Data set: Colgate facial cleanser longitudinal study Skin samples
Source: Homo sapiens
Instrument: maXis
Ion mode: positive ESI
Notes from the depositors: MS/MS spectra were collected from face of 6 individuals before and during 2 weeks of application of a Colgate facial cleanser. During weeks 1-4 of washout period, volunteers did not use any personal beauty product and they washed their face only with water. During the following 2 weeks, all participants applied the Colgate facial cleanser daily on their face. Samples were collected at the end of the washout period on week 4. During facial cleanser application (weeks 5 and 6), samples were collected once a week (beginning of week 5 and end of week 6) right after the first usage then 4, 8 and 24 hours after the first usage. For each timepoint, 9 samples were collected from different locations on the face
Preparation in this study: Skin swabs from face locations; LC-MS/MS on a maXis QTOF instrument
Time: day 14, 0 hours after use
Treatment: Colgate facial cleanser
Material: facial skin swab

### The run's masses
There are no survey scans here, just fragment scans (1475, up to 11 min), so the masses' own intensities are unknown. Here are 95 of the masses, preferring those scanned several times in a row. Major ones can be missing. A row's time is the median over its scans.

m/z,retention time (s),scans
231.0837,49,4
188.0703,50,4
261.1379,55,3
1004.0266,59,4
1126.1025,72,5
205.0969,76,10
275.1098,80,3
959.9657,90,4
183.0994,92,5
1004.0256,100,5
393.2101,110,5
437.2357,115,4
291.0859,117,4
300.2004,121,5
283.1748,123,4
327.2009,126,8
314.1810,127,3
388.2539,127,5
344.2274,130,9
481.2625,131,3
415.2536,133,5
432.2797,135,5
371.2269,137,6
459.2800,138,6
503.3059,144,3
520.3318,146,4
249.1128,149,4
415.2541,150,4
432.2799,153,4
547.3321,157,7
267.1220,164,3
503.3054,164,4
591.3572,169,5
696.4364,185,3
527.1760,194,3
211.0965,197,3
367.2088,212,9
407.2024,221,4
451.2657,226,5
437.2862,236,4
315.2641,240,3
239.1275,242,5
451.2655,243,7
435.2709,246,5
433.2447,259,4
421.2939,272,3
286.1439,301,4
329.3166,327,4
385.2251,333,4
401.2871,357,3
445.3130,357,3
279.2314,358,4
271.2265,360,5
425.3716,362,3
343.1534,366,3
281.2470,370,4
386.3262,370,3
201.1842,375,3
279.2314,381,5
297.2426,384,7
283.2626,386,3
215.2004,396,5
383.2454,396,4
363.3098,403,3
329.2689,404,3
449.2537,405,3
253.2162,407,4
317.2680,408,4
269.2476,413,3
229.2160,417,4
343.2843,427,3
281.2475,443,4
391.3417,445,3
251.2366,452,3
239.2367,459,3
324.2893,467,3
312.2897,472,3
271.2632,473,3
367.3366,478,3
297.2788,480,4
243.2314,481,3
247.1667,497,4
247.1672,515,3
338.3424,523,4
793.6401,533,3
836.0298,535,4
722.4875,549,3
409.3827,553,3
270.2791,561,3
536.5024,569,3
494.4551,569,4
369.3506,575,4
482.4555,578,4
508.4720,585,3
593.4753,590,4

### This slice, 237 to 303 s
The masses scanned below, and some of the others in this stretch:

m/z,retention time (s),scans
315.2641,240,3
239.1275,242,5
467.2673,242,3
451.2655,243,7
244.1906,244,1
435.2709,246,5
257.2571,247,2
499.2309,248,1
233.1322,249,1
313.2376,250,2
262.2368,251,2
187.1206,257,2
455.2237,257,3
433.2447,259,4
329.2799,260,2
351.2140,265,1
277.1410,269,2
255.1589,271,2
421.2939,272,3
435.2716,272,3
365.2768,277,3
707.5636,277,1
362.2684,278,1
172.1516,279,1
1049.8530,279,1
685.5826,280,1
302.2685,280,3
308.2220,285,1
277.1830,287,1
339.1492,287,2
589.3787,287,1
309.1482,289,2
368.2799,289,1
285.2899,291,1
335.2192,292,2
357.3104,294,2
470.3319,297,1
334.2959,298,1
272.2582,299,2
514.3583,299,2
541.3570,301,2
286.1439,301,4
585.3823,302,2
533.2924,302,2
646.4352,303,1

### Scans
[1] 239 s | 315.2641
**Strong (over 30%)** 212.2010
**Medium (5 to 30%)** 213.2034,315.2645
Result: Tentatively 2-[3-(decanoylamino)propyl-dimethylazaniumyl]acetate, CCCCCCCCCC(=O)NCCC[N+](C)(C)CC(=O)[O-] (C17H34N2O3, [M+H]+). Estimated probability 0.54.
Possible structures for C17H34N2O3 [M+H]+ (probability):
2-[3-(decanoylamino)propyl-dimethylazaniumyl]acetate, CCCCCCCCCC(=O)NCCC[N+](C)(C)CC(=O)[O-]: 0.54
none of these: 0.46
Peak formulas, by exact mass:
212.2010 C13H26NO+
315.2645 C17H35N2O3+ (precursor)

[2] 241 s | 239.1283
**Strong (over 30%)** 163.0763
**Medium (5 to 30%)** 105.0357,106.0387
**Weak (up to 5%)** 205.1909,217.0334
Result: Likely formula C13H18O4 ([M+H]+, ion C13H19O4+). Estimated probability 0.90. Class: Benzene and substituted derivatives. A better scan would help confirm this.
Possible structures for C13H18O4 [M+H]+ (probability):
1-(2-hydroxypropoxy)propan-2-yl benzoate, CC(O)COCC(C)OC(=O)c1ccccc1: 0.16
1-(1-hydroxypropan-2-yloxy)propan-2-yl benzoate, CC(CO)OCC(C)OC(=O)c1ccccc1: 0.07
2-(2-hydroxypropoxy)propyl benzoate, CC(O)COC(C)COC(=O)c1ccccc1: 0.07
3-(3-hydroxypropoxy)propyl benzoate, O=C(OCCCOCCCO)c1ccccc1: 0.05
2-(1-hydroxypropan-2-yloxy)propyl benzoate, CC(CO)OC(C)COC(=O)c1ccccc1: 0.04
none of these: 0.61
Peak formulas, by exact mass:
163.0763 C10H11O2+

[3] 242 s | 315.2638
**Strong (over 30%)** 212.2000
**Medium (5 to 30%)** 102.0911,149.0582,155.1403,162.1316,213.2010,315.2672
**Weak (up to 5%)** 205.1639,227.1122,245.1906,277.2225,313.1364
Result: Tentatively 2-[3-(decanoylamino)propyl-dimethylazaniumyl]acetate, CCCCCCCCCC(=O)NCCC[N+](C)(C)CC(=O)[O-] (C17H34N2O3, [M+H]+). A better scan would help confirm this. Estimated probability 0.62.
Possible structures for C17H34N2O3 [M+H]+ (probability):
2-[3-(decanoylamino)propyl-dimethylazaniumyl]acetate, CCCCCCCCCC(=O)NCCC[N+](C)(C)CC(=O)[O-]: 0.62
none of these: 0.38
Peak formulas, by exact mass:
102.0911 C5H12NO+
149.0582 C9H9O2+
212.2000 C13H26NO+
315.2672 C17H35N2O3+ (precursor)

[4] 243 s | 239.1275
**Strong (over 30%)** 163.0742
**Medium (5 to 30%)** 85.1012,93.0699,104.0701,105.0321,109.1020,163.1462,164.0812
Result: Likely formula C13H18O4 ([M+H]+, ion C13H19O4+). Estimated probability 0.97.
Peak formulas, by exact mass:
85.1012 C6H13+
93.0699 C7H9+
105.0321 C7H5O+
109.1020 C8H13+
163.0742 C10H11O2+

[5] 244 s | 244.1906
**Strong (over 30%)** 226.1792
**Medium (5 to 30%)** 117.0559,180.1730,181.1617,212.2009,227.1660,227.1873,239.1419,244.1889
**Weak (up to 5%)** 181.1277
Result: The ion is C13H26NO3+. Estimated probability 1.00.
Peak formulas, by exact mass:
180.1730 C12H22N+
226.1792 C13H24NO2+
244.1889 C13H26NO3+ (precursor)

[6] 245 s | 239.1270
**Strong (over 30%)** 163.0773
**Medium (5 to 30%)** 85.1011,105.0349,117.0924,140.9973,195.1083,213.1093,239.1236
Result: The ion is C13H19O4+. A better scan would help confirm this. Much of the strong signal is not assigned to this ion.

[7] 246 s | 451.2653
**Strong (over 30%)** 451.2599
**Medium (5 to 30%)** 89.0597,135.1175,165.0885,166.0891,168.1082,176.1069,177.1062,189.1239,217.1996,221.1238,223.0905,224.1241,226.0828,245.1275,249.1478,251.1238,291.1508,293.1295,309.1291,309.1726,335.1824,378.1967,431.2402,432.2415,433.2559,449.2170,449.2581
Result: Losses from the precursor: H2O to 433.2559. By mass alone: 135.1175 C10H15+, 89.0597 C4H9O2+.

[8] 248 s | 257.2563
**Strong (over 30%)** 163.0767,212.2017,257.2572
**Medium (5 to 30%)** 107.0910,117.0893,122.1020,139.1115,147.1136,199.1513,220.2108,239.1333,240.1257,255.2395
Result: Ion formula probably C15H33N2O+. A better scan would help confirm this.

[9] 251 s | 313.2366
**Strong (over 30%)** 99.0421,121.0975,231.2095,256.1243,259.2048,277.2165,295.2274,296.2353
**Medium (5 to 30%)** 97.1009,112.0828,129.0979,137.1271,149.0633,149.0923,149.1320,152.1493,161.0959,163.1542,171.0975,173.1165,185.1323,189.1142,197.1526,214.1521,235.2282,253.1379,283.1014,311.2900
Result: Likely formula C18H32O4 ([M+H]+, ion C18H33O4+). Much of the strong signal is not assigned to this ion.

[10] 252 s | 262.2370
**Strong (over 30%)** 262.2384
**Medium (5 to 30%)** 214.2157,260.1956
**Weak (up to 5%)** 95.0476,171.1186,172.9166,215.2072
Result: Ion formula probably C14H32NO3+.

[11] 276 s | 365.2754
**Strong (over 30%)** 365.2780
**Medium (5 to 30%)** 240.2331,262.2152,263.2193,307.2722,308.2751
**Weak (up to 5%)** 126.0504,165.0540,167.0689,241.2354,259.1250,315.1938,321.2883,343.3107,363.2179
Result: Lauramidopropyl betaine, CCCCCCCCCCCC(=O)NCCC[N+](C)(C)CC(=O)[O-] or a close isomer (C19H38N2O3, [M+Na]+). Estimated probability 0.95.
Peak formulas, by exact mass:
240.2331 C15H30NO+
321.2883 C18H38N2NaO+
365.2780 C19H38N2NaO3+ (precursor)

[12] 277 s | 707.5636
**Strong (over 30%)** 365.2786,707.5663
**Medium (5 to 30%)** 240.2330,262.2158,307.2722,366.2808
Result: Elutes with scan 11, and together they fit one molecule, C19H38N2O3, as [M+Na]+ there and [2M+Na]+ here. The ion is then C38H76N4NaO6+.
Peak formulas, by exact mass:
240.2330 C15H30NO+
707.5663 C38H76N4NaO6+ (precursor)

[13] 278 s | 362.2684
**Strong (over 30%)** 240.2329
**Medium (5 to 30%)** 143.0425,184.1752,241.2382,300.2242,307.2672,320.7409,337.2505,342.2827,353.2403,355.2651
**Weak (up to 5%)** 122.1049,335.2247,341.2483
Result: The ion is C22H36NO3+. Estimated probability 0.95.
Peak formulas, by exact mass:
240.2329 C15H30NO+

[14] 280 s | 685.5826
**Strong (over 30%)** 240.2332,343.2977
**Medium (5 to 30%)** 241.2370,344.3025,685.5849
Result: Comes out with scan 11, and together they fit one molecule, C19H38N2O3, as [M+Na]+ there and [2M+H]+ here. The ion is then C38H77N4O6+.
Peak formulas, by exact mass:
240.2332 C15H30NO+
685.5849 C38H77N4O6+ (precursor)

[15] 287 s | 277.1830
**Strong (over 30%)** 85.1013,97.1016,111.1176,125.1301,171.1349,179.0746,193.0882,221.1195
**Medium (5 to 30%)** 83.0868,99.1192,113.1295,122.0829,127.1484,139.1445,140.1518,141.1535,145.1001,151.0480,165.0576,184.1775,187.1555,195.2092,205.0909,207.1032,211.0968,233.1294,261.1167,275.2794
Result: The ion is C14H29O3S+. Estimated probability 0.97.
Peak formulas, by exact mass:
85.1013 C6H13+
97.1016 C7H13+
111.1176 C8H15+
127.1484 C9H19+
145.1001 C11H13+
165.0576 C6H13O3S+
179.0746 C7H15O3S+
193.0882 C8H17O3S+
195.2092 C14H27+
207.1032 C9H19O3S+
221.1195 C10H21O3S+

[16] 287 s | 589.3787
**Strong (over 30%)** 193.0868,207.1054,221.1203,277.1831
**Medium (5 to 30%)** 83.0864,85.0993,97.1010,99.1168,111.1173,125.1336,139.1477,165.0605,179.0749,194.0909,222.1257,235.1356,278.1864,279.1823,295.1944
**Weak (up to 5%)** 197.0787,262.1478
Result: The ion is C28H61O8S2+. Estimated probability 0.96.
Peak formulas, by exact mass:
83.0864 C6H11+
97.1010 C7H13+
99.1168 C7H15+
111.1173 C8H15+
125.1336 C9H17+
139.1477 C10H19+
193.0868 C11H13O3+
207.1054 C9H19O3S+
221.1203 C10H21O3S+
235.1356 C11H23O3S+
277.1831 C14H29O3S+
279.1823 C14H31OS2+
295.1944 C14H31O4S+

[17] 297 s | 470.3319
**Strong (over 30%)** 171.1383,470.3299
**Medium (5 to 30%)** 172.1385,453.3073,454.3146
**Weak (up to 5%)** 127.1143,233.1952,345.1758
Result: The ion is C22H48NO9+. This ion alone may not settle the call. Estimated probability 0.92.
Peak formulas, by exact mass:
171.1383 C10H19O2+
453.3073 C22H45O9+
470.3299 C22H48NO9+ (precursor)

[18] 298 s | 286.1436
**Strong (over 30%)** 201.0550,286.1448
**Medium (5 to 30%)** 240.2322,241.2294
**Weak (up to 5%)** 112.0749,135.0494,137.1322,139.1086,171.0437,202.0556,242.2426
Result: The ion is C17H20NO3+. Estimated probability 1.00. Class: Benzodioxoles.
Peak formulas, by exact mass:
112.0749 C6H10NO+
171.0437 C11H7O2+
201.0550 C12H9O3+
286.1448 C17H20NO3+ (precursor)

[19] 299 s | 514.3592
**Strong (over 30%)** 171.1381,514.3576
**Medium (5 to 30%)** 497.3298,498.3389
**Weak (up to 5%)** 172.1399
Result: Likely formula C24H48O10 ([M+NH4]+, ion C24H52NO10+). Estimated probability 0.97.
Possible structures for C24H48O10 [M+NH4]+ (probability):
CCCCCCCC(=O)OCCOCCOCCOCCOCCOCCOCCOCCO: 0.42
CCCCC(CC)C(=O)OCCOCCOCCOCCOCCOCCOCCOCCO: 0.23
none of these: 0.35
Peak formulas, by exact mass:
171.1381 C10H19O2+
497.3298 C24H49O10+
514.3576 C24H52NO10+ (precursor)

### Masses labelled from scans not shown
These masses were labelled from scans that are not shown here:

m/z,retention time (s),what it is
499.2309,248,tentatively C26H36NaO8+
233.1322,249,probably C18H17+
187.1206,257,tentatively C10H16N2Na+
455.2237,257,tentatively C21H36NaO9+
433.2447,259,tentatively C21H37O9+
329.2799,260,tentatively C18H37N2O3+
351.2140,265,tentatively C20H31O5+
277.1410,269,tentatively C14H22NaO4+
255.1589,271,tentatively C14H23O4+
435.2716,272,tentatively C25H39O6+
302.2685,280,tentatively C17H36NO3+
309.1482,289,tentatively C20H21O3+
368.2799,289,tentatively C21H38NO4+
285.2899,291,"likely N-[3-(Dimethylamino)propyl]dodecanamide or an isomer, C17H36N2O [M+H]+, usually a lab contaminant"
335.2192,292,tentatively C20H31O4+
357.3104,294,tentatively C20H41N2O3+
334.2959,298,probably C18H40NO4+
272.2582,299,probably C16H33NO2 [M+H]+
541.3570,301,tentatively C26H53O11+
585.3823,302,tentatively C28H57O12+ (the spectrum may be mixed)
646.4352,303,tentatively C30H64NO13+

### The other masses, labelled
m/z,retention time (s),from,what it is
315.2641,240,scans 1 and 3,"tentatively 2-[3-(decanoylamino)propyl-dimethylazaniumyl]acetate, C17H34N2O3 [M+H]+, usually a lab contaminant"
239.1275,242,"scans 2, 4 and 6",probably C13H18O4 [M+H]+
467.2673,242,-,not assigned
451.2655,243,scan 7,not assigned
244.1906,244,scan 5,C13H26NO3+
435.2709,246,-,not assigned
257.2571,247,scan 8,tentatively C15H33N2O+
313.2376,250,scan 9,probably C18H32O4 [M+H]+ (the spectrum may be mixed)
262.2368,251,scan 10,tentatively C14H32NO3+
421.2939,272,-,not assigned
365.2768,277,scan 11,"Lauramidopropyl betaine or an isomer, C19H38N2O3 [M+Na]+, usually a lab contaminant"
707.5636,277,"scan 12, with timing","probably [2M+Na]+ of the molecule that gives 365.2768 (Lauramidopropyl betaine or an isomer), usually a lab contaminant"
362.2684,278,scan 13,C22H36NO3+
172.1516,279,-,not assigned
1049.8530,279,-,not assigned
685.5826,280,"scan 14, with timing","probably [2M+H]+ of the molecule that gives 365.2768 (Lauramidopropyl betaine or an isomer), usually a lab contaminant"
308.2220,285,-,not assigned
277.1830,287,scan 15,C14H29O3S+
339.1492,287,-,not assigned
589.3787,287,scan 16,C28H61O8S2+
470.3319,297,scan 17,probably C22H48NO9+
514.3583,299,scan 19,probably C24H48O10 [M+NH4]+
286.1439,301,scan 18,C17H20NO3+
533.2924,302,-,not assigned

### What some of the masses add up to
- At 277 s, 3 masses probably come from one molecule, Lauramidopropyl betaine or an isomer (C19H38N2O3), usually a lab contaminant: 365.2768 [M+Na]+, 685.5826 [2M+H]+ and 707.5636 [2M+Na]+.